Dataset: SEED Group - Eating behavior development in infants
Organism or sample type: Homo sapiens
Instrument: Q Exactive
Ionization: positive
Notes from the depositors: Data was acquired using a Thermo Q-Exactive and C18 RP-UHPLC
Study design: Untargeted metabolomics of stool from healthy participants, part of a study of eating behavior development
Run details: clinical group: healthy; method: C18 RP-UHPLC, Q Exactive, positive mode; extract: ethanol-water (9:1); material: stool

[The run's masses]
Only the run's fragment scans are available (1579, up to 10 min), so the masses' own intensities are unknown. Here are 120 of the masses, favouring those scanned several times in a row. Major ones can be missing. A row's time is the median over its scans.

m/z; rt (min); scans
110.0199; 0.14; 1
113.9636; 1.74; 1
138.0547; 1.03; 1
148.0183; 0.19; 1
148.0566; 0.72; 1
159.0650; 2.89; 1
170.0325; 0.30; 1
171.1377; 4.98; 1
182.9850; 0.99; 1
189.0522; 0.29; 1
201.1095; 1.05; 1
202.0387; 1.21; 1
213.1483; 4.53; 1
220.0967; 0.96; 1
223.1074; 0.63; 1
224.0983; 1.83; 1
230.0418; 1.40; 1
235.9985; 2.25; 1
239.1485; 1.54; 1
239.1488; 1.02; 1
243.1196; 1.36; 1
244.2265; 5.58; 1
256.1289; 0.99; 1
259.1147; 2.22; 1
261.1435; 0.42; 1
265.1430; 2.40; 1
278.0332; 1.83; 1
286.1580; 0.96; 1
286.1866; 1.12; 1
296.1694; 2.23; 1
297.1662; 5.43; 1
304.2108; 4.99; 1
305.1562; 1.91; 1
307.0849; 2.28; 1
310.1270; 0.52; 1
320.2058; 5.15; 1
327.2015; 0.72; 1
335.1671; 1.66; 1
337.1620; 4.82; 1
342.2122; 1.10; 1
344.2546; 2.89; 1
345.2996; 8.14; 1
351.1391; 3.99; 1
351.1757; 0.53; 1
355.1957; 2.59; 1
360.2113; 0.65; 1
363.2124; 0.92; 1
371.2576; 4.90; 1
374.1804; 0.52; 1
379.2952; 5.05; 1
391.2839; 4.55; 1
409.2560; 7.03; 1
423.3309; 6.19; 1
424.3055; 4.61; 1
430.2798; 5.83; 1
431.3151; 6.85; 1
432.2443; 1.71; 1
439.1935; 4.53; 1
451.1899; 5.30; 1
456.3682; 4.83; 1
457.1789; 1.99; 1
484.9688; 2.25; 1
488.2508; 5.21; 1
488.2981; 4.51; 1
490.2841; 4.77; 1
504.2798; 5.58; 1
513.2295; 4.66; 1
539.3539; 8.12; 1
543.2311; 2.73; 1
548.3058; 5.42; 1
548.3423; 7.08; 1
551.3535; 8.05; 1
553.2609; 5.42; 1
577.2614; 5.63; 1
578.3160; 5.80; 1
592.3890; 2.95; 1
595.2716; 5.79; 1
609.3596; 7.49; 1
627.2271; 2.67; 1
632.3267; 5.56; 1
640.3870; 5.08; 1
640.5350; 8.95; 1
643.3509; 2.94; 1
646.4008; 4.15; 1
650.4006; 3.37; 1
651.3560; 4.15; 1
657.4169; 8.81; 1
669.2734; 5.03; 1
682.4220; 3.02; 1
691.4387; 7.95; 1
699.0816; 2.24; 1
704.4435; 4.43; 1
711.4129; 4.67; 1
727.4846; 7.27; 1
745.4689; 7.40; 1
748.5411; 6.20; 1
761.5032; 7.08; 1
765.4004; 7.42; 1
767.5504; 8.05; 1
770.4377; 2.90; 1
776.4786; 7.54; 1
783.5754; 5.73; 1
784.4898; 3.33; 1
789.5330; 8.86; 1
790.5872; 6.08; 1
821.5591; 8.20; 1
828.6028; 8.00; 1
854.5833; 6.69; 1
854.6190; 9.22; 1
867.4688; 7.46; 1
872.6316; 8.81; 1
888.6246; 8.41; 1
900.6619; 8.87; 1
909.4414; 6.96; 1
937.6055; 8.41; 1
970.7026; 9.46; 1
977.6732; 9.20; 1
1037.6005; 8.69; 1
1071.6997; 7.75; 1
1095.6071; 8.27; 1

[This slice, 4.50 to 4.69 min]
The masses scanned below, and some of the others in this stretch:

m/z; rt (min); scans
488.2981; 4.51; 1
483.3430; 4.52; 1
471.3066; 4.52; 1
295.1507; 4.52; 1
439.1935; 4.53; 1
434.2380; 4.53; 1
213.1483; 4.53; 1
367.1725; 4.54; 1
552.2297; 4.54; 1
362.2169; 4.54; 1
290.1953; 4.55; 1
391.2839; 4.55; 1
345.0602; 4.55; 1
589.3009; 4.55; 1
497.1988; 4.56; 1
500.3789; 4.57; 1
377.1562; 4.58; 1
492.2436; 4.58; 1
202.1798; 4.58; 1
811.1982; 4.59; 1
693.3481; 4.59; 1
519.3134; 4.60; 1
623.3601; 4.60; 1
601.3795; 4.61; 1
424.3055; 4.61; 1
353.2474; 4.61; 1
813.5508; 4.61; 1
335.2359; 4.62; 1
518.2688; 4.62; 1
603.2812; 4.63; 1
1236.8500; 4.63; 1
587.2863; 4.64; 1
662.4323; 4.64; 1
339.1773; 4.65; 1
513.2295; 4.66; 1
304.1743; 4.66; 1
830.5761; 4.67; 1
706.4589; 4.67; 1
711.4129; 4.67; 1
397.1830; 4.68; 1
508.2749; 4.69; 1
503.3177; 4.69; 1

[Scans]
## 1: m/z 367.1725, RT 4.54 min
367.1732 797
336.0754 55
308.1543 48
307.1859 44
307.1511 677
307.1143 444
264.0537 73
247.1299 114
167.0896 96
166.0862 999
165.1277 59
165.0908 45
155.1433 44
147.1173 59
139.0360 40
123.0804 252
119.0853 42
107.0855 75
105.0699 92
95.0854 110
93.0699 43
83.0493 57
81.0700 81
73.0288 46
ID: C17H28NaO7+; most likely C17H28O7 as [M+Na]+. No structure assigned. (p = 0.90).
Assigned peaks:
  73.0288 C3H5O2+
  81.0700 C6H9+
  83.0493 C5H7O+
  93.0699 C7H9+
  95.0854 C7H11+
  105.0699 C8H9+
  107.0855 C8H11+
  119.0853 C9H11+
  123.0804 C8H11O+
  139.0360 C5H8NaO3+
  147.1173 C11H15+
  155.1433 C10H19O+
  165.0908 C10H13O2+
  165.1277 C11H17O+
  247.1299 C13H20NaO3+
  307.1143 C14H20NaO6+ (C3H8O lost)
  307.1511 C15H24NaO5+ (C2H4O2 lost)
  367.1732 C17H28NaO7+ (precursor)

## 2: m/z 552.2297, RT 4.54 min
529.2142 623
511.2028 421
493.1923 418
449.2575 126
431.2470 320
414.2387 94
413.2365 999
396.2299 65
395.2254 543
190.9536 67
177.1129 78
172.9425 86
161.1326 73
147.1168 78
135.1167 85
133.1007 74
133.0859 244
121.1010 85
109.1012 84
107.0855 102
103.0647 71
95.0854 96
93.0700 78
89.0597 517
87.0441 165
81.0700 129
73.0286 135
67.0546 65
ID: By mass alone: 161.1326 C12H17+, 147.1168 C11H15+, 135.1167 C10H15+, 121.1010 C9H13+, 109.1012 C8H13+, 107.0855 C8H11+, 95.0854 C7H11+, 93.0700 C7H9+, 89.0597 C4H9O2+, 87.0441 C4H7O2+, 81.0700 C6H9+, 73.0286 C3H5O2+, 67.0546 C5H7+. Formula: undetermined. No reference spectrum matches.

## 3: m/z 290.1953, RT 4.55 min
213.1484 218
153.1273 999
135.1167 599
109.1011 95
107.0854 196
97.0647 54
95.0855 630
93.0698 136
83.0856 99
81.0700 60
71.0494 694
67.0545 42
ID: C14H28NO5+; most likely C14H24O5 as [M+NH4]+. No structure assigned. (p = 0.83).
Assigned peaks:
  67.0545 C5H7+
  71.0494 C4H7O+
  81.0700 C6H9+
  83.0856 C6H11+
  93.0698 C7H9+
  95.0855 C7H11+
  97.0647 C6H9O+
  107.0854 C8H11+
  109.1011 C8H13+
  135.1167 C10H15+
  153.1273 C10H17O+
  213.1484 C12H21O3+ (C2H7NO2 lost)

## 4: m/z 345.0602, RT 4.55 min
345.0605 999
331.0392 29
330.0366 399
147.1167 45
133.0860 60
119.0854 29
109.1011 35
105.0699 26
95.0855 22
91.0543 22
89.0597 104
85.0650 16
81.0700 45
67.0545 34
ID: Ion formula C17H13O8+; adduct and structure open. (p = 0.99).
Assigned peaks:
  67.0545 C5H7+
  91.0543 C7H7+
  330.0366 C16H10O8+•
  345.0605 C17H13O8+ (precursor)

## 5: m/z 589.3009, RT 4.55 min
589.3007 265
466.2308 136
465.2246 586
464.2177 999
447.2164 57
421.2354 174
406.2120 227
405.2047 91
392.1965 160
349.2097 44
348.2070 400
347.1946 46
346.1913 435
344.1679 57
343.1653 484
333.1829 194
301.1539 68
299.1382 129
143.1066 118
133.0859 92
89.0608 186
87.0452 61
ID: C33H41N4O6+; most likely C33H40N4O6 as [M+H]+. No structure assigned. (p = 0.81). Class: Tetrapyrroles and derivatives.
Structure candidates for C33H40N4O6 [M+H]+, most likely first:
  0.10 CC=C1C(=CC2=NC(=Cc3[nH]c(CC4NC(=O)C(CC)=C4C)c(C)c3CCC(=O)O)C(CCC(=O)O)=C2C)NC(=O)C1C (in silico)
  0.90 not listed
Assigned peaks:
  143.1066 C8H15O2+
  299.1382 C17H19N2O3+
  301.1539 C17H21N2O3+
  343.1653 C19H23N2O4+
  346.1913 C22H24N3O+
  348.2070 C22H26N3O+
  392.1965 C23H26N3O3+
  405.2047 C26H29O4+
  406.2120 C24H28N3O3+
  447.2164 C28H31O5+
  464.2177 C26H30N3O5+
  589.3007 C33H41N4O6+ (precursor)

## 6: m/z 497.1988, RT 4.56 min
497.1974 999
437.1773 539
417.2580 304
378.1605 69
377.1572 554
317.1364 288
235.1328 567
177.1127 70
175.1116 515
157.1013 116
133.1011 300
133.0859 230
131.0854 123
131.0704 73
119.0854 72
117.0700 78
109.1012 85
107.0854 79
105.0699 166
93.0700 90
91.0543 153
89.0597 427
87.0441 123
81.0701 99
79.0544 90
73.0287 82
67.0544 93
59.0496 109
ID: Ion formula probably C22H34NaO11+. (p = 0.56).
Assigned peaks:
  59.0496 C3H7O+
  67.0544 C5H7+
  73.0287 C3H5O2+
  79.0544 C6H7+
  81.0701 C6H9+
  87.0441 C4H7O2+
  89.0597 C4H9O2+
  91.0543 C7H7+
  93.0700 C7H9+
  105.0699 C8H9+
  107.0854 C8H11+
  109.1012 C8H13+
  117.0700 C9H9+
  119.0854 C9H11+
  131.0704 C6H11O3+
  131.0854 C10H11+
  157.1013 C12H13+
  175.1116 C12H15O+
  177.1127 C8H17O4+
  235.1328 C14H19O3+
  317.1364 C16H22NaO5+
  377.1572 C18H26NaO7+
  437.1773 C20H30NaO9+ (C2H4O2 lost)
  497.1974 C22H34NaO11+ (precursor)

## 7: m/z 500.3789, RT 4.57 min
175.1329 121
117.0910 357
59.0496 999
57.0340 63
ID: Likely PPG (8), CC(O)COC(C)COC(C)COC(C)COC(C)COC(C)COC(C)COC(C)CO (C24H50O9, [M+NH4]+). (p = 0.72). Class: Organooxygen compounds.
Structure candidates for C24H50O9 [M+NH4]+, most likely first:
  0.72 PPG (8), CC(O)COC(C)COC(C)COC(C)COC(C)COC(C)COC(C)COC(C)CO
  0.06 CC(O)COC(C)COC(C)COC(C)COCC(C)OCC(C)OCC(C)OCC(C)O
  0.22 not listed
Assigned peaks:
  57.0340 C3H5O+
  59.0496 C3H7O+
  117.0910 C6H13O2+
  175.1329 C9H19O3+

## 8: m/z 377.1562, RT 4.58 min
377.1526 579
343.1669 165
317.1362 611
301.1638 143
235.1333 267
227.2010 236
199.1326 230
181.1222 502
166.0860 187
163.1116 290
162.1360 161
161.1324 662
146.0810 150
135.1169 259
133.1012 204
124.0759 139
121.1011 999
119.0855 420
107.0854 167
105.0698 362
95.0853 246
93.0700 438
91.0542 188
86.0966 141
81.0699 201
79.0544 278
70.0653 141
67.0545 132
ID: Precursor loses C2H4O2 to 317.1362. By mass alone: 161.1324 C12H17+, 146.0810 C6H12NO3+, 135.1169 C10H15+, 124.0759 C7H10NO+, 121.1011 C9H13+, 119.0855 C9H11+, 107.0854 C8H11+, 105.0698 C8H9+, 95.0853 C7H11+, 93.0700 C7H9+, 91.0542 C7H7+, 86.0966 C5H12N+, 81.0699 C6H9+, 79.0544 C6H7+, 70.0653 C4H8N+, 67.0545 C5H7+. Formula candidates: C16H29N2O4S2+, score 0.41. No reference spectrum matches.

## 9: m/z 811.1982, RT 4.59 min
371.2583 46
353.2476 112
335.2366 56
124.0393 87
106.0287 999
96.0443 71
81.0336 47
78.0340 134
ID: Ion formula probably C42H31N6O12+. (p = 0.86).
Assigned peaks:
  78.0340 C5H4N+
  81.0336 C5H5O+
  96.0443 C5H6NO+
  106.0287 C6H4NO+
  124.0393 C6H6NO2+

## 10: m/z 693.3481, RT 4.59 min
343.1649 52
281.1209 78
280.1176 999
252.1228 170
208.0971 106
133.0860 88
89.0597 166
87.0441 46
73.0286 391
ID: By mass alone: 89.0597 C4H9O2+, 73.0286 C3H5O2+. Formula: undetermined. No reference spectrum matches.

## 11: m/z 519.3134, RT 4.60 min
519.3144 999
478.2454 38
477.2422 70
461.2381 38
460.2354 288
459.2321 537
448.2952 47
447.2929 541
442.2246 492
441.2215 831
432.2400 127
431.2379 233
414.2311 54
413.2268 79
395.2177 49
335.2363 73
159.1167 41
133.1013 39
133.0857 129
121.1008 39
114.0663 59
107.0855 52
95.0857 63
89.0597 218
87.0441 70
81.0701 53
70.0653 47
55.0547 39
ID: Ion formula C24H48NaO10+; adduct and structure open. A better scan would help confirm this. Some main peaks are unassigned, so the spectrum may be mixed.

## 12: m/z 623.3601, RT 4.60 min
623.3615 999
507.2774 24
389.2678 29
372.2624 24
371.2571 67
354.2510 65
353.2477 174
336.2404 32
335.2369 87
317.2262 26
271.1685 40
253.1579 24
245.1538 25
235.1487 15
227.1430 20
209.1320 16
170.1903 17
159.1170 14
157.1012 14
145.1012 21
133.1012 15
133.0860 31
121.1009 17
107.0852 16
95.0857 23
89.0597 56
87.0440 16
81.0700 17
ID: C28H56NaO13+; most likely C28H56O13 as [M+Na]+. No structure assigned. Another ion of the same compound would help confirm this. (p = 0.71).
Assigned peaks:
  81.0700 C6H9+
  87.0440 C4H7O2+
  89.0597 C4H9O2+
  95.0857 C7H11+
  107.0852 C8H11+
  121.1009 C9H13+
  145.1012 C11H13+
  157.1012 C12H13+
  159.1170 C12H15+
  209.1320 C16H17+
  227.1430 C16H19O+
  235.1487 C18H19+
  245.1538 C16H21O2+
  253.1579 C18H21O+
  271.1685 C18H23O2+
  317.2262 C24H29+
  335.2369 C24H31O+
  507.2774 C22H44NaO11+
  623.3615 C28H56NaO13+ (precursor)

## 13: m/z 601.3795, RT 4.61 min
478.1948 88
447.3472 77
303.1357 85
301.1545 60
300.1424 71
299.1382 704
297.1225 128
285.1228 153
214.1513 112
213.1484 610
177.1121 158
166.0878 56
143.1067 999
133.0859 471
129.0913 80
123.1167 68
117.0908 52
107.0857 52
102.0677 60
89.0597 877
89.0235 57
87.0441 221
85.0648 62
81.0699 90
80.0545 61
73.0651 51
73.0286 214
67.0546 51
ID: Appears at about the same time as scan 12, and the two masses fit one molecule, C28H56O13, as [M+Na]+ there and [M+H]+ here. That would make the ion C28H57O13+.
Structure candidates for C28H56O13 [M+H]+, most likely first:
  0.37 CCCCCC(=O)OCCOCCOCCOCCOCCOCCOCCOCCOCCOCCOCCO
  0.04 CCC(C)(C)C(=O)OCCOCCOCCOCCOCCOCCOCCOCCOCCOCCOCCO
  0.59 not listed
Assigned peaks:
  67.0546 C5H7+
  73.0286 C3H5O2+
  73.0651 C4H9O+
  81.0699 C6H9+
  85.0648 C5H9O+
  87.0441 C4H7O2+
  89.0235 C3H5O3+
  89.0597 C4H9O2+
  107.0857 C8H11+
  117.0908 C6H13O2+
  123.1167 C9H15+
  129.0913 C7H13O2+
  143.1067 C8H15O2+
  177.1121 C8H17O4+
  213.1484 C12H21O3+

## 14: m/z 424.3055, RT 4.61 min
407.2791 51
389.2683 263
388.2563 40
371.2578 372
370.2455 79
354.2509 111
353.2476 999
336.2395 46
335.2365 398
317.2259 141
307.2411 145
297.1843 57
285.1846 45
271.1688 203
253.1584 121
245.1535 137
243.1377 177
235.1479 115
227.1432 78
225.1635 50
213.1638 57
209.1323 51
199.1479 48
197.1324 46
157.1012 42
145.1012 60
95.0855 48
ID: [M+NH4]+ of C24H38O5; best candidate, uncertain: 7-Ketodeoxycholic acid, CC(CCC(=O)O)C1CCC2C3C(=O)CC4CC(O)CCC4(C)C3CC(O)C12C. (p = 0.66). Class: Steroids and steroid derivatives.
Structure candidates for C24H38O5 [M+NH4]+, most likely first:
  0.66 7-Ketodeoxycholic acid, CC(CCC(=O)O)C1CCC2C3C(=O)CC4CC(O)CCC4(C)C3CC(O)C12C
  0.34 not listed
Assigned peaks:
  95.0855 C7H11+
  145.1012 C11H13+
  157.1012 C12H13+
  197.1324 C15H17+
  199.1479 C15H19+
  209.1323 C16H17+
  213.1638 C16H21+
  225.1635 C17H21+
  227.1432 C16H19O+
  307.2411 C23H31+
  335.2365 C24H31O+
  353.2476 C24H33O2+
  371.2578 C24H35O3+ (2 H2O + NH3 lost)
  389.2683 C24H37O4+ (H2O + NH3 lost)
  407.2791 C24H39O5+ (NH3 lost)

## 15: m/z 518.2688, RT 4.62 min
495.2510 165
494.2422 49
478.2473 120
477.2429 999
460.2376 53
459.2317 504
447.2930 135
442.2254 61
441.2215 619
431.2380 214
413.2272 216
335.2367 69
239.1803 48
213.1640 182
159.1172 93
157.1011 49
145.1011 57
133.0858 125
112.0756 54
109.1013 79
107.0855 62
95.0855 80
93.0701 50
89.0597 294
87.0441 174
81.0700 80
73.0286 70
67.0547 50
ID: By mass alone: 159.1172 C12H15+, 145.1011 C11H13+, 109.1013 C8H13+, 107.0855 C8H11+, 95.0855 C7H11+, 93.0701 C7H9+, 89.0597 C4H9O2+, 87.0441 C4H7O2+, 81.0700 C6H9+, 73.0286 C3H5O2+. Formula: undetermined. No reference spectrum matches.

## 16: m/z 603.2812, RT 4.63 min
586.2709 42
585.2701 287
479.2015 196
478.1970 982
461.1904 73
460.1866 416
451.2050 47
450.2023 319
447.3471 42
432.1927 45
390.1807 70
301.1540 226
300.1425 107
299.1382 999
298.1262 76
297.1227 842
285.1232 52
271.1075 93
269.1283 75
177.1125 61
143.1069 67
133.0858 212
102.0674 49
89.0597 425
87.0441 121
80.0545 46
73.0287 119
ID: Ion formula probably C33H39N4O7+. A better scan would help confirm this. (p = 0.65).
Assigned peaks:
  73.0287 C3H5O2+
  87.0441 C4H7O2+
  143.1069 C8H15O2+
  269.1283 C16H17N2O2+
  271.1075 C15H15N2O3+
  285.1232 C16H17N2O3+
  297.1227 C17H17N2O3+
  299.1382 C17H19N2O3+
  301.1540 C17H21N2O3+
  390.1807 C23H24N3O3+
  432.1927 C25H26N3O4+
  450.2023 C25H28N3O5+
  460.1866 C26H26N3O5+
  478.1970 C26H28N3O6+
  585.2701 C33H37N4O6+ (H2O lost)

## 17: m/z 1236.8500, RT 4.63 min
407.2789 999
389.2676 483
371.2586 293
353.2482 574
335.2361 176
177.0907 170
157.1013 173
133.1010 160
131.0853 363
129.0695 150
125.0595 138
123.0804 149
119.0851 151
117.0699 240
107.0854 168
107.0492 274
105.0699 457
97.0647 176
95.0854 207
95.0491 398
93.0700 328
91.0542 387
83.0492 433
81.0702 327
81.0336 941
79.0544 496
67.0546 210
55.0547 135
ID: By mass alone: 157.1013 C12H13+, 131.0853 C10H11+, 129.0695 C10H9+, 123.0804 C8H11O+, 119.0851 C9H11+, 117.0699 C9H9+, 107.0854 C8H11+, 107.0492 C7H7O+, 105.0699 C8H9+, 97.0647 C6H9O+, 95.0854 C7H11+, 95.0491 C6H7O+, 93.0700 C7H9+, 91.0542 C7H7+, 83.0492 C5H7O+, 81.0702 C6H9+, 81.0336 C5H5O+, 79.0544 C6H7+, 67.0546 C5H7+, 55.0547 C4H7+. Formula: undetermined. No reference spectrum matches.

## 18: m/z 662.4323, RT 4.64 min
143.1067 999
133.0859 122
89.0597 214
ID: Likely CCCCCC(=O)OCCOCCOCCOCCOCCOCCOCCOCCOCCOCCOCCOCCO (C30H60O14, [M+NH4]+). (p = 0.74). Class: Fatty Acyls.
Structure candidates for C30H60O14 [M+NH4]+, most likely first:
  0.74 CCCCCC(=O)OCCOCCOCCOCCOCCOCCOCCOCCOCCOCCOCCOCCO
  0.26 not listed
Assigned peaks:
  89.0597 C4H9O2+
  143.1067 C8H15O2+

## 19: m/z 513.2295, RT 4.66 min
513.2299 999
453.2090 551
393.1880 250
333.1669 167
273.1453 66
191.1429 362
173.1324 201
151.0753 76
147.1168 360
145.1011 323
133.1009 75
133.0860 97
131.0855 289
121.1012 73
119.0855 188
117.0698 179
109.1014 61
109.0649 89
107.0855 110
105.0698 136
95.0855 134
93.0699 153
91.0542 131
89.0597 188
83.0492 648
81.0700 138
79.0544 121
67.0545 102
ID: C23H38NaO11+; most likely C23H38O11 as [M+Na]+. No structure assigned. Another ion of the same compound would help confirm this. (p = 0.82).
Assigned peaks:
  67.0545 C5H7+
  79.0544 C6H7+
  81.0700 C6H9+
  83.0492 C5H7O+
  89.0597 C4H9O2+
  91.0542 C7H7+
  93.0699 C7H9+
  95.0855 C7H11+
  105.0698 C8H9+
  107.0855 C8H11+
  109.0649 C7H9O+
  109.1014 C8H13+
  117.0698 C9H9+
  119.0855 C9H11+
  121.1012 C9H13+
  131.0855 C10H11+
  145.1011 C11H13+
  147.1168 C11H15+
  151.0753 C9H11O2+
  173.1324 C13H17+
  191.1429 C13H19O+
  273.1453 C15H22NaO3+
  333.1669 C17H26NaO5+
  393.1880 C19H30NaO7+
  453.2090 C21H34NaO9+ (C2H4O2 lost)
  513.2299 C23H38NaO11+ (precursor)

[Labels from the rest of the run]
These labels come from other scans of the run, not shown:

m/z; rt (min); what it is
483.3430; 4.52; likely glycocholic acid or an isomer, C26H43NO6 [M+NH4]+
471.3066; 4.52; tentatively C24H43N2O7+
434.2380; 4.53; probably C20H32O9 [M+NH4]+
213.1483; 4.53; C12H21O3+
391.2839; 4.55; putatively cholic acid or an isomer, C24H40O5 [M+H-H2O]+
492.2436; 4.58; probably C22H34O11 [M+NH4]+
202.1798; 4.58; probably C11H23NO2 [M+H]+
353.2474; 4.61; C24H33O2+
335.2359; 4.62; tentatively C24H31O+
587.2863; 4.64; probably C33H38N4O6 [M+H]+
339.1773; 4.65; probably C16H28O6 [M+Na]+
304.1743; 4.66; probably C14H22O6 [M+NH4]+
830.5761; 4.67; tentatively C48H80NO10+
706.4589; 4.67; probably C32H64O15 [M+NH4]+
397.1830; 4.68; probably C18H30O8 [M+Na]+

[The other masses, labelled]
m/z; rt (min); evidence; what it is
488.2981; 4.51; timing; probably [M+Na]+ of the molecule that gives 483.3430 (likely glycocholic acid or an isomer)
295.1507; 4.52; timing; probably [M+Na]+ of the molecule that gives 290.1953 (C14H24O5)
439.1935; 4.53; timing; probably [M+Na]+ of the molecule that gives 434.2380 (C20H32O9)
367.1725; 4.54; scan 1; probably C17H28O7 [M+Na]+
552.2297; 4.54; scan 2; no label
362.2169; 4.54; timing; probably [M+NH4]+ of the molecule that gives 367.1725 (C17H28O7)
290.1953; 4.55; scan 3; probably C14H24O5 [M+NH4]+
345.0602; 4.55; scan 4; C17H13O8+
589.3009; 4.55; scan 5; probably C33H40N4O6 [M+H]+
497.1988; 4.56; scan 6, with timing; probably [M+Na]+ of the molecule that gives 492.2436 (C22H34O11)
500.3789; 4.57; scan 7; likely PPG (8), C24H50O9 [M+NH4]+, usually a lab contaminant
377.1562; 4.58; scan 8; no label
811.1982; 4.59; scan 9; tentatively C42H31N6O12+
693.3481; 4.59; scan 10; no label
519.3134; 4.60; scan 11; probably C24H48NaO10+ (the spectrum may be mixed)
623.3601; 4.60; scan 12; probably C28H56O13 [M+Na]+
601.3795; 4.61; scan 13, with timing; probably [M+H]+ of the molecule that gives 623.3601 (C28H56O13)
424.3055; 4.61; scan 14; tentatively 7-Ketodeoxycholic acid, C24H38O5 [M+NH4]+
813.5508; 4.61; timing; probably [2M+H]+ of the molecule that gives 424.3055 (tentatively 7-Ketodeoxycholic acid)
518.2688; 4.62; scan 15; no label
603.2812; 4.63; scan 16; tentatively C33H39N4O7+
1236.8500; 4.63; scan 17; no label
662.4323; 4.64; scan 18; likely CCCCCC(=O)OCCOCCOCCOCCOCCOCCOCCOCCOCCOCCOCCOCCO, C30H60O14 [M+NH4]+, usually a lab contaminant
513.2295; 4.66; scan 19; probably C23H38O11 [M+Na]+
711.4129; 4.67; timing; probably [M+Na]+ of the molecule that gives 706.4589 (C32H64O15)
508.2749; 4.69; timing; probably [M+NH4]+ of the molecule that gives 513.2295 (C23H38O11)
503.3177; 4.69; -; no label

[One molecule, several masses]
- At 4.52 min, 2 masses probably come from one molecule, likely glycocholic acid or an isomer (C26H43NO6): 483.3430 [M+NH4]+ and 488.2981 [M+Na]+.
- At 4.53 min, 2 masses probably come from one molecule, C20H32O9: 434.2380 [M+NH4]+ and 439.1935 [M+Na]+.
- At 4.54 min, 2 masses probably come from one molecule, C17H28O7: 367.1725 [M+Na]+ and 362.2169 [M+NH4]+.
- At 4.55 min, 2 masses probably come from one molecule, C14H24O5: 290.1953 [M+NH4]+ and 295.1507 [M+Na]+.
- At 4.58 min, 2 masses probably come from one molecule, C22H34O11: 492.2436 [M+NH4]+ and 497.1988 [M+Na]+.
- At 4.60 min, 2 masses probably come from one molecule, C28H56O13: 623.3601 [M+Na]+ and 601.3795 [M+H]+.
- At 4.61 min, 2 masses probably come from one molecule, tentatively 7-Ketodeoxycholic acid (C24H38O5): 424.3055 [M+NH4]+ and 813.5508 [2M+H]+.
- At 4.66 min, 2 masses probably come from one molecule, C23H38O11: 513.2295 [M+Na]+ and 508.2749 [M+NH4]+.
- At 4.67 min, 2 masses probably come from one molecule, C32H64O15: 706.4589 [M+NH4]+ and 711.4129 [M+Na]+.